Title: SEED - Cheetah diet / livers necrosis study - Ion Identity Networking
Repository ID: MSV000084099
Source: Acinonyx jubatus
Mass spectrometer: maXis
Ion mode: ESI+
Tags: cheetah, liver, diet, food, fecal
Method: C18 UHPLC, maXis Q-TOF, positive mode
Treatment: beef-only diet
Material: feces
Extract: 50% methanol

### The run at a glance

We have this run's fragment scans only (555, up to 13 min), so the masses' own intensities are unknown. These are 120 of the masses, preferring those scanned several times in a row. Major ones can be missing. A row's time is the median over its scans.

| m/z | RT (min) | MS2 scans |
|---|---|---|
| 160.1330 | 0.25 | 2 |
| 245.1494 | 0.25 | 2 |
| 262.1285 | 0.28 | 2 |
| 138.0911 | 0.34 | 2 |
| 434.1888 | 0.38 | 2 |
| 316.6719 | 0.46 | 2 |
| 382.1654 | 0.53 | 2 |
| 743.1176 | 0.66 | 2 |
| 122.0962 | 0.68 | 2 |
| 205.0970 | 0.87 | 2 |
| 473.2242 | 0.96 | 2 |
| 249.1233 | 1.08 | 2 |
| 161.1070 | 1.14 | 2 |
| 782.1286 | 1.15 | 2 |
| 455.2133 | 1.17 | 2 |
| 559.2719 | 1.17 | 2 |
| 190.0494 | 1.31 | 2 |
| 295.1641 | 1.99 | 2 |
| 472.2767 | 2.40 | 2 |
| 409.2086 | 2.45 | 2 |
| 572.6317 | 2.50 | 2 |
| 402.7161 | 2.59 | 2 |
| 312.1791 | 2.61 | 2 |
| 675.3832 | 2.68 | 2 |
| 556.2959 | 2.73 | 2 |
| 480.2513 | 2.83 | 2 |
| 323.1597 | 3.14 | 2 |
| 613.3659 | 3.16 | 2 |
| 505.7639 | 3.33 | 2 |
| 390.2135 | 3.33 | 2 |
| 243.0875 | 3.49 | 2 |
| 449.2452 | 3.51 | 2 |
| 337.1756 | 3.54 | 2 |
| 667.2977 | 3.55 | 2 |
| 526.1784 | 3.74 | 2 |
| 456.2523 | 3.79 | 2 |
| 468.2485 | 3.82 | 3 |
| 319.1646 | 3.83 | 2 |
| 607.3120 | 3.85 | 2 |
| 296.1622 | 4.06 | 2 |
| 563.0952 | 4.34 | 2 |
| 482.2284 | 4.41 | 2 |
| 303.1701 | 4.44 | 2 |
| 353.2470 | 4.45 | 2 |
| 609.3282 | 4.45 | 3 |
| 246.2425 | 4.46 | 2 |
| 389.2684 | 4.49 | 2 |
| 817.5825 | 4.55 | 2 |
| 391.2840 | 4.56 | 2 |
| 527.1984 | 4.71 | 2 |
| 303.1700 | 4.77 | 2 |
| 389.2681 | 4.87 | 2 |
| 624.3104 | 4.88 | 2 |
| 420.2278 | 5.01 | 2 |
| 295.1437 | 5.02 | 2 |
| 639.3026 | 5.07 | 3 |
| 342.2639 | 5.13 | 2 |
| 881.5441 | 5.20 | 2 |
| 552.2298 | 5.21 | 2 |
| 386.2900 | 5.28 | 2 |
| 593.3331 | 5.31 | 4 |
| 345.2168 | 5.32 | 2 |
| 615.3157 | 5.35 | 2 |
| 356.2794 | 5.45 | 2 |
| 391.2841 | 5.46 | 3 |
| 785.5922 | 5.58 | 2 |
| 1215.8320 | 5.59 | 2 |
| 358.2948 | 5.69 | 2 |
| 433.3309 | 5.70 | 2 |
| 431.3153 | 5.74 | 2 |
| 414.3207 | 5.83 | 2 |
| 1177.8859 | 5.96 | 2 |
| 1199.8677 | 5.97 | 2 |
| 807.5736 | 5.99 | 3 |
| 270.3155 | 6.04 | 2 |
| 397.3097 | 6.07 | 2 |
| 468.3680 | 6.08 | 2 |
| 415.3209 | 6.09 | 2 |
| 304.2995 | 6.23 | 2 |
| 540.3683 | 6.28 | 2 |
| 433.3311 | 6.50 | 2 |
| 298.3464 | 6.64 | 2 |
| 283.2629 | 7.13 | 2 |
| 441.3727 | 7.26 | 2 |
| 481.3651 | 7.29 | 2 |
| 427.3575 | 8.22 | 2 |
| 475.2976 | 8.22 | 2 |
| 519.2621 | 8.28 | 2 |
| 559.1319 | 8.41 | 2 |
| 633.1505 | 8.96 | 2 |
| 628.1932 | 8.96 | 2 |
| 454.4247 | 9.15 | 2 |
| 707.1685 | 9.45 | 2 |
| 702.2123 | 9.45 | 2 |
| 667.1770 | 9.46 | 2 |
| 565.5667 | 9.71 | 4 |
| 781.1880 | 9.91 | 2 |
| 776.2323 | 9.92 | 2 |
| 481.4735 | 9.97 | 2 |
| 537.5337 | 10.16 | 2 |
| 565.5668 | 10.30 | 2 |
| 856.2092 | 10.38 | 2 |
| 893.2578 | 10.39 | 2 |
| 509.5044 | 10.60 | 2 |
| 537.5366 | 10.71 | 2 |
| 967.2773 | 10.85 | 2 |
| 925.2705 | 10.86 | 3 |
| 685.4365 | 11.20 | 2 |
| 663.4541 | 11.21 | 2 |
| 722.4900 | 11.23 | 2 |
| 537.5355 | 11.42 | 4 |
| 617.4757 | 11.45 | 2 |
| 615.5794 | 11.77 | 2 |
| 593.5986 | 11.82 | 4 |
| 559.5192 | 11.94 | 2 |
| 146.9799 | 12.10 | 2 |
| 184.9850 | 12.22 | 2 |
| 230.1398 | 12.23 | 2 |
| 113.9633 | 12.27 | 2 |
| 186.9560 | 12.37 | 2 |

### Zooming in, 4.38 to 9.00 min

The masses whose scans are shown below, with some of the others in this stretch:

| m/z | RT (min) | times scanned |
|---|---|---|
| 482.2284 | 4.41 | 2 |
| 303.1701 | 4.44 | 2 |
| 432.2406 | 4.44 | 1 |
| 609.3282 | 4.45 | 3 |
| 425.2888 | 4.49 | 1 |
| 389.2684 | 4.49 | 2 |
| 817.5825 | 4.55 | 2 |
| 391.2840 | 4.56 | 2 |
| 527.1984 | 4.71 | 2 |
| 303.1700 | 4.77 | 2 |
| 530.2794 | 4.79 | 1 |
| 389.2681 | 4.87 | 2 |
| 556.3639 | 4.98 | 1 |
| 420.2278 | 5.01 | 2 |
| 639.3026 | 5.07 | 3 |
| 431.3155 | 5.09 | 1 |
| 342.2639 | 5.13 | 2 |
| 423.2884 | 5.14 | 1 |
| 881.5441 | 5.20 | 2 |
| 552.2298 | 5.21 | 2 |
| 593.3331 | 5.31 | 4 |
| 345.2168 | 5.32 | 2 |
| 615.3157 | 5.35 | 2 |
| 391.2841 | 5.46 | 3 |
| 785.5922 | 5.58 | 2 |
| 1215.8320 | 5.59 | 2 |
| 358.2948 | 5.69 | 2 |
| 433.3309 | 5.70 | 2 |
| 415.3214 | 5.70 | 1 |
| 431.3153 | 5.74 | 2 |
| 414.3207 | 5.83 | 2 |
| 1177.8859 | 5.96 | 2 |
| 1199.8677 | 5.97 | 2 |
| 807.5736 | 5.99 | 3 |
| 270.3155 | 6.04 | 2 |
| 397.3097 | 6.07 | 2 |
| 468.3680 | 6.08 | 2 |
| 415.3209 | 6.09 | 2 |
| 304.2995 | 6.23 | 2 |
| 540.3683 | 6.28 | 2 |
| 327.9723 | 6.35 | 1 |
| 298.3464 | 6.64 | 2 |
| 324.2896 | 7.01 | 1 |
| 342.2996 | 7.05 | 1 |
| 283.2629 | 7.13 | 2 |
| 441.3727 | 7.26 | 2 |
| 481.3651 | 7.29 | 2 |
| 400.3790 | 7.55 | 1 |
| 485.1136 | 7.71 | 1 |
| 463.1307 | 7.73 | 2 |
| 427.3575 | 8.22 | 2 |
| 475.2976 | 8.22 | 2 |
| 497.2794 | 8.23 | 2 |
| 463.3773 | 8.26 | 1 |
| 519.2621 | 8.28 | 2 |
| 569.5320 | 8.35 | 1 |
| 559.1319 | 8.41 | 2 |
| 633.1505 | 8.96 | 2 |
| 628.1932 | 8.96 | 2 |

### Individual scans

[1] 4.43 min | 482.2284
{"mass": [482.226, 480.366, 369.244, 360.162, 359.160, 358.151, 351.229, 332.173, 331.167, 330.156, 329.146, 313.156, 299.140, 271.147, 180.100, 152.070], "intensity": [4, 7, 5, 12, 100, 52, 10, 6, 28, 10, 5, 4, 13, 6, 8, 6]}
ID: C26H32N3O6+; most likely C26H31N3O6 as [M+H]+. No structure assigned.
Peaks: 152.070: C8H10NO2+; 271.147: C21H19+; 299.140: C20H17N3+•; 330.156: C18H22N2O4+•; 331.167: C21H21N3O+•; 358.151: C19H22N2O5+•; 359.160: C19H23N2O5+; 482.226: C26H32N3O6+ (precursor)

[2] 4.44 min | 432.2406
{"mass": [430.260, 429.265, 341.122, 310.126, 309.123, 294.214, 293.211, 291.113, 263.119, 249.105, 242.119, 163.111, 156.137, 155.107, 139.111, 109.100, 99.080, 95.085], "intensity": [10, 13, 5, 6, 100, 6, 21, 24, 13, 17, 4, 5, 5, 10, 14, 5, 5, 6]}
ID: Small ions: 99.080 C6H11O+, 95.085 C7H11+. No confident formula. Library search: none.

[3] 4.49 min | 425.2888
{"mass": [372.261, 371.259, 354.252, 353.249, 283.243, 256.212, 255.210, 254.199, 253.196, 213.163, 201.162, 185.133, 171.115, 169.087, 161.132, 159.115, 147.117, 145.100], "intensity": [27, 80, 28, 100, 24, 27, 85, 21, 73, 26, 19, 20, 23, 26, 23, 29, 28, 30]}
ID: The ion is C24H41O6+. This scan alone may not settle the call.

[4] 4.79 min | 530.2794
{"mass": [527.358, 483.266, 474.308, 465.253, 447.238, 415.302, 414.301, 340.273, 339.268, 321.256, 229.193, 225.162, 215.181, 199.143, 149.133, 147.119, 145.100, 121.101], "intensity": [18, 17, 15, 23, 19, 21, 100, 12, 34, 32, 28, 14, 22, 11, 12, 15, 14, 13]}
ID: Tentative composition C26H44NO8S+. This scan alone may not settle the call.

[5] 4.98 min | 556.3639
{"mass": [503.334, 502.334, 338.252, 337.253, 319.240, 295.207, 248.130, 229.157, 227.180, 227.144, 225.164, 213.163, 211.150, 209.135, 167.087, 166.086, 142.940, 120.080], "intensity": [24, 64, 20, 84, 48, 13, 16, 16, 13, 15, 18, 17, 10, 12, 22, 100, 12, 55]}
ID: Tentatively Phe-CA, CC(CCC(=O)NC(Cc1ccccc1)C(=O)O)C1CCC2C3C(O)CC4CC(O)CCC4(C)C3CC(O)C12C (C33H49NO6, [M+H]+). Class: Steroids and steroid derivatives.
Candidates for C33H49NO6 [M+H]+, with the chance of each: Phe-CA, CC(CCC(=O)NC(Cc1ccccc1)C(=O)O)C1CCC2C3C(O)CC4CC(O)CCC4(C)C3CC(O)C12C: 0.55; none of these: 0.45
Peaks: 120.080: C8H10N+; 166.086: C9H12NO2+; 213.163: C16H21+; 225.164: C17H21+; 227.180: C17H23+; 229.157: C16H21O+; 319.240: C24H31+; 338.252: C16H36NO6+; 503.334: C30H47O6+

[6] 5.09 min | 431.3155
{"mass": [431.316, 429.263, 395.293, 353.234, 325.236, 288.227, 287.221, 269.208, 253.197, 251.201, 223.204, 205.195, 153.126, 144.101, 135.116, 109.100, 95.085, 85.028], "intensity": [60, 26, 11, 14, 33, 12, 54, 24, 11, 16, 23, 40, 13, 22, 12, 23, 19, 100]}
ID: Tentative composition C27H43O4+.
Peaks: 85.028: C4H5O2+; 95.085: C7H11+; 135.116: C10H15+; 205.195: C15H25+; 287.221: C16H31O4+; 325.236: C19H33O4+; 395.293: C27H39O2+; 431.316: C27H43O4+ (precursor)

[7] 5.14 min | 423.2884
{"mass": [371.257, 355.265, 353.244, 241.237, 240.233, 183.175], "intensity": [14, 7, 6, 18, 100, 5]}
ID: [M+H]+ of C20H42N2O5S; probably CCCCCCCCCCCC(=O)NCCC[N+](C)(C)CC(O)CS(=O)(=O)[O-] or a near isomer.
Peaks: 240.233: C15H30NO+

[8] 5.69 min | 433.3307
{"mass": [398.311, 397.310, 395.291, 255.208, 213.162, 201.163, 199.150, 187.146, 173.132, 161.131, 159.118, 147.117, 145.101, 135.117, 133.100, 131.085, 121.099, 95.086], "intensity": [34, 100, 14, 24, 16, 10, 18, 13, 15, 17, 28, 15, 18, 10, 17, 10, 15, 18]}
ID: [M+H-H2O]+, C27H46O5, CC(CCCC(C)C1CCC2C3C(O)CC4CC(O)CCC4(C)C3CC(O)C12C)C(=O)O, trihydroxycholestanoic acid [level 2].
Peaks: 95.086: C7H11+; 131.085: C10H11+; 133.100: C10H13+; 135.117: C10H15+; 145.101: C11H13+; 147.117: C11H15+; 161.131: C12H17+; 173.132: C13H17+; 201.163: C15H21+; 213.162: C16H21+; 397.310: C27H41O2+

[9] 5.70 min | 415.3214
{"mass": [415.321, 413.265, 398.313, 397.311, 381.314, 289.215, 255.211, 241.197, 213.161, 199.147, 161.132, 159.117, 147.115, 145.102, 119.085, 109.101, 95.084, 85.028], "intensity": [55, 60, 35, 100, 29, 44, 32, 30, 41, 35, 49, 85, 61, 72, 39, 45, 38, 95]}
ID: Elutes with scan 8, and the two masses fit one molecule, C27H46O5, as [M+H-H2O]+ there and [M+H-2H2O]+ here. That would make the ion C27H43O3+.
Peaks: 85.028: C4H5O2+; 95.084: C7H11+; 109.101: C8H13+; 119.085: C9H11+; 145.102: C11H13+; 147.115: C11H15+; 159.117: C12H15+; 161.132: C12H17+; 199.147: C15H19+; 255.211: C19H27+; 289.215: C19H29O2+; 415.321: C27H43O3+ (precursor)

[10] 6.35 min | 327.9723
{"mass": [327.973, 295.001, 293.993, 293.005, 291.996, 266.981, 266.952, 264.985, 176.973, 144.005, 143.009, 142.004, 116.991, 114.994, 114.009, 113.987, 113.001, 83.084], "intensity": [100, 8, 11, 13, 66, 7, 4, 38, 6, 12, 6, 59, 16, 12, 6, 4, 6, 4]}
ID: C9H6Cl2F6NO+; most likely C9H5Cl2F6NO as [M+H]+. No structure assigned.

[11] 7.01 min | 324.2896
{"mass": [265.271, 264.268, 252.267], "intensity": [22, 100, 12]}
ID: Probably Cer 20:1;O2, C20H39NO3, as [M+H-H2O]+.
Peaks: 252.267: C17H34N+; 264.268: C18H34N+

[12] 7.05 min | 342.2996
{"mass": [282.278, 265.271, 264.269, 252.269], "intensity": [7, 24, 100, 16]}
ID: Probably Cer 20:1;O2, C20H39NO3, as [M+H]+.
Peaks: 264.269: C18H34N+; 282.278: C18H36NO+

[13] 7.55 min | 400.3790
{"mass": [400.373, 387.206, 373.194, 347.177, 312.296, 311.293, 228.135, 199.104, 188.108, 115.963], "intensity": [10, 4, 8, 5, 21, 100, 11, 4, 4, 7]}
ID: The ion is C24H50NO3+. This scan alone may not settle the call.
Peaks: 311.293: C20H39O2+; 400.373: C24H50NO3+ (precursor)

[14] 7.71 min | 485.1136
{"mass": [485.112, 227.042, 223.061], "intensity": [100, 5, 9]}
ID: Reads as siloxane background ion. This scan alone may not settle the call.

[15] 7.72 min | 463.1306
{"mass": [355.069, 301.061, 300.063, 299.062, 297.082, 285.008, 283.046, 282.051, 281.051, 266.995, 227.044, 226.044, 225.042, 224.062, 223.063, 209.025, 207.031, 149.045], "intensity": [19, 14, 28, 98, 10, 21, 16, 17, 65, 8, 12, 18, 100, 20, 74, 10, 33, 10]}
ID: No confident formula. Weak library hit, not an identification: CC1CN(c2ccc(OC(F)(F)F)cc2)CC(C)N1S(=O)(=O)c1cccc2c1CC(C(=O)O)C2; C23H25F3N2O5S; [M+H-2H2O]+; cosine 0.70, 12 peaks.

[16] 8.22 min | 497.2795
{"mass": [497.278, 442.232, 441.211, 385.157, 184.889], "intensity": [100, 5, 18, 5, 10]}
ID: The ion is C28H43NaO4P+. This ion alone may not settle the call.

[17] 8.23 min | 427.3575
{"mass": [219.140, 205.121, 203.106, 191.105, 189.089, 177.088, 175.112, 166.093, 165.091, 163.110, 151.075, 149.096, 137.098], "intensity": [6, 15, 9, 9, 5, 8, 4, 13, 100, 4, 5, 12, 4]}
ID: C29H47O2+; most likely C29H46O2 as [M+H]+. No structure assigned. This scan alone may not settle the call.
Peaks: 149.096: C10H13O+; 151.075: C9H11O2+; 165.091: C10H13O2+; 203.106: C13H15O2+; 205.121: C13H17O2+

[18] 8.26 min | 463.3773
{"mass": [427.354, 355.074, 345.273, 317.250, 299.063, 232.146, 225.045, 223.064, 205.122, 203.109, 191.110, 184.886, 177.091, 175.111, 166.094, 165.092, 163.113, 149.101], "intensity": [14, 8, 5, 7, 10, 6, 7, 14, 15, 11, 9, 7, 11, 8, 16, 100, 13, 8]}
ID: The ion is C29H51O4+. This scan alone may not settle the call.

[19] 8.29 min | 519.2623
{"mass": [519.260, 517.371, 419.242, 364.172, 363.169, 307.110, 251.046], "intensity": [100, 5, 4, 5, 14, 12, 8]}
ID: Tentative composition C32H36N2NaO3+. This ion alone may not settle the call.
Peaks: 307.110: C23H15O+; 363.169: C22H23N2O3+; 519.260: C32H36N2NaO3+ (precursor)

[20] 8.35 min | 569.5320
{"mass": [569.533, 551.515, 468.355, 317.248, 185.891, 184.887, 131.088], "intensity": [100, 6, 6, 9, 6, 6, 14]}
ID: Reads as inorganic or metal-containing ion. This scan alone may not settle the call.

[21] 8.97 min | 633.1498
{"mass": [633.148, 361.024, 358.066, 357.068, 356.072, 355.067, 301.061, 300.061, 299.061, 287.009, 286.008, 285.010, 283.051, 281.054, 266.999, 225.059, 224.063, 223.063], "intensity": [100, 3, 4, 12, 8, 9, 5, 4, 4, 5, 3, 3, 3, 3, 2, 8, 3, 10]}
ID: No confident formula. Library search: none.

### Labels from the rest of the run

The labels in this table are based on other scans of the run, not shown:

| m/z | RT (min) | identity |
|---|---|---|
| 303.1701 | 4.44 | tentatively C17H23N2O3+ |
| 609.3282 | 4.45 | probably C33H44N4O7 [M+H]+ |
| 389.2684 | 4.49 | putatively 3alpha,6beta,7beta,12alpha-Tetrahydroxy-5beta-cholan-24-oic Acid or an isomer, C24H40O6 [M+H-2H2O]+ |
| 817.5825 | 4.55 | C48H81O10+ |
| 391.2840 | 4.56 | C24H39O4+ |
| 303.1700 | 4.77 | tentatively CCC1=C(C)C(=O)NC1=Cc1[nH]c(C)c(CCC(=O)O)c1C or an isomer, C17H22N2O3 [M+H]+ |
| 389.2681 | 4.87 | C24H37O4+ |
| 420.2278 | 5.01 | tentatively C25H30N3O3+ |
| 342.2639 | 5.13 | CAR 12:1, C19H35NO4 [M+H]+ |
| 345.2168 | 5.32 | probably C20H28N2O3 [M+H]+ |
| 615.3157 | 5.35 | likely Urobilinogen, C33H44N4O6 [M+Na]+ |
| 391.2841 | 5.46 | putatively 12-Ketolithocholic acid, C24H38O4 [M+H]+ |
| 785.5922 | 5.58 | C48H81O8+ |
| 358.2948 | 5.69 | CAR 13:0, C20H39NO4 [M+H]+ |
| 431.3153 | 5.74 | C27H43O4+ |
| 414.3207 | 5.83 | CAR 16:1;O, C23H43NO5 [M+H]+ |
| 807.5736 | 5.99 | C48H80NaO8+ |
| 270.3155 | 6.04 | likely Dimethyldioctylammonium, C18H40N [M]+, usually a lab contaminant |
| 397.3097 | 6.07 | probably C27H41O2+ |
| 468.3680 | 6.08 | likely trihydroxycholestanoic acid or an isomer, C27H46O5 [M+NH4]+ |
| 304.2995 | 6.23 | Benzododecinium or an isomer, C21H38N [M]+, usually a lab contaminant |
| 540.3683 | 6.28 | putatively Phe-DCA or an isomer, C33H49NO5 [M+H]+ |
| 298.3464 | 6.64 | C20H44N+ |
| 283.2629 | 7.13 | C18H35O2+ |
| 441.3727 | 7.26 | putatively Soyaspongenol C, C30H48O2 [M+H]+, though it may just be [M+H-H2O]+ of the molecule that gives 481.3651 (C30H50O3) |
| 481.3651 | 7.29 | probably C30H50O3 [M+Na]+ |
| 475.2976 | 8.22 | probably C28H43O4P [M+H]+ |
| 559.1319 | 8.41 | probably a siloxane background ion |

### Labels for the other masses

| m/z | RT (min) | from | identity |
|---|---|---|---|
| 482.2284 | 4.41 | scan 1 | probably C26H31N3O6 [M+H]+ |
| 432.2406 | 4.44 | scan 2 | unknown |
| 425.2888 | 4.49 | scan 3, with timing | probably [M+H]+ of the molecule that gives 389.2684 (C24H40O6) |
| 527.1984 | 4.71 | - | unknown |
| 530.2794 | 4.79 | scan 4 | tentatively C26H44NO8S+ |
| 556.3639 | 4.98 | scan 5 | tentatively Phe-CA, C33H49NO6 [M+H]+ |
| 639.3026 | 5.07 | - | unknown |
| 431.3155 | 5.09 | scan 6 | tentatively C27H43O4+ |
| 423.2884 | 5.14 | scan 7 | likely CCCCCCCCCCCC(=O)NCCC[N+](C)(C)CC(O)CS(=O)(=O)[O-] or an isomer, C20H42N2O5S [M+H]+, usually a lab contaminant |
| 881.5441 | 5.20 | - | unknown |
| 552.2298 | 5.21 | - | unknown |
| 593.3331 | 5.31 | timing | probably [M+H]+ of the molecule that gives 615.3157 (likely Urobilinogen) |
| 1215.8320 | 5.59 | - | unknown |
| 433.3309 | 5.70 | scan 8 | putatively trihydroxycholestanoic acid, C27H46O5 [M+H-H2O]+ |
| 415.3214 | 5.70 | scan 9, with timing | probably [M+H-2H2O]+ of the molecule that gives 433.3309 (putatively trihydroxycholestanoic acid) |
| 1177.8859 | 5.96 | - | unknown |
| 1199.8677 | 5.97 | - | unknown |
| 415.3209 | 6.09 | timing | probably [M+H-2H2O]+ of the molecule that gives 468.3680 (likely trihydroxycholestanoic acid or an isomer) |
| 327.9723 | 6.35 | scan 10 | probably C9H5Cl2F6NO [M+H]+ |
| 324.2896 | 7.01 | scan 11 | likely Cer 20:1;O2, C20H39NO3 [M+H-H2O]+ |
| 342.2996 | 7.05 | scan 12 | likely Cer 20:1;O2, C20H39NO3 [M+H]+ |
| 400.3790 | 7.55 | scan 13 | probably C24H50NO3+ |
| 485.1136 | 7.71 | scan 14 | probably a siloxane background ion |
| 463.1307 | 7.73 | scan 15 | unknown |
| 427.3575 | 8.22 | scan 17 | probably C29H46O2 [M+H]+ |
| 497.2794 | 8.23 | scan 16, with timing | probably [M+Na]+ of the molecule that gives 475.2976 (C28H43O4P) |
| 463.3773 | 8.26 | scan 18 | probably C29H51O4+ |
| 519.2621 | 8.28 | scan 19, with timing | tentatively C32H36N2NaO3+, though it may just be [M+2Na-H]+ of the molecule that gives 475.2976 (C28H43O4P) |
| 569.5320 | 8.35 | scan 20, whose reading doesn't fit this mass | unknown |
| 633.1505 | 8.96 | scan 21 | unknown |
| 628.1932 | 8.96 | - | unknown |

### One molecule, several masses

- At 4.49 min, 2 masses probably come from one molecule, putatively 3alpha,6beta,7beta,12alpha-Tetrahydroxy-5beta-cholan-24-oic Acid or an isomer (C24H40O6): 389.2684 [M+H-2H2O]+ and 425.2888 [M+H]+.
- At 5.35 min, 2 masses probably come from one molecule, likely Urobilinogen (C33H44N4O6): 615.3157 [M+Na]+ and 593.3331 [M+H]+.
- At 5.70 min, 2 masses probably come from one molecule, putatively trihydroxycholestanoic acid (C27H46O5): 433.3309 [M+H-H2O]+ and 415.3214 [M+H-2H2O]+.
- At 6.08 min, 2 masses probably come from one molecule, likely trihydroxycholestanoic acid or an isomer (C27H46O5): 468.3680 [M+NH4]+ and 415.3209 [M+H-2H2O]+.
- At 8.22 min, 2 masses probably come from one molecule, C28H43O4P: 475.2976 [M+H]+ and 497.2794 [M+Na]+.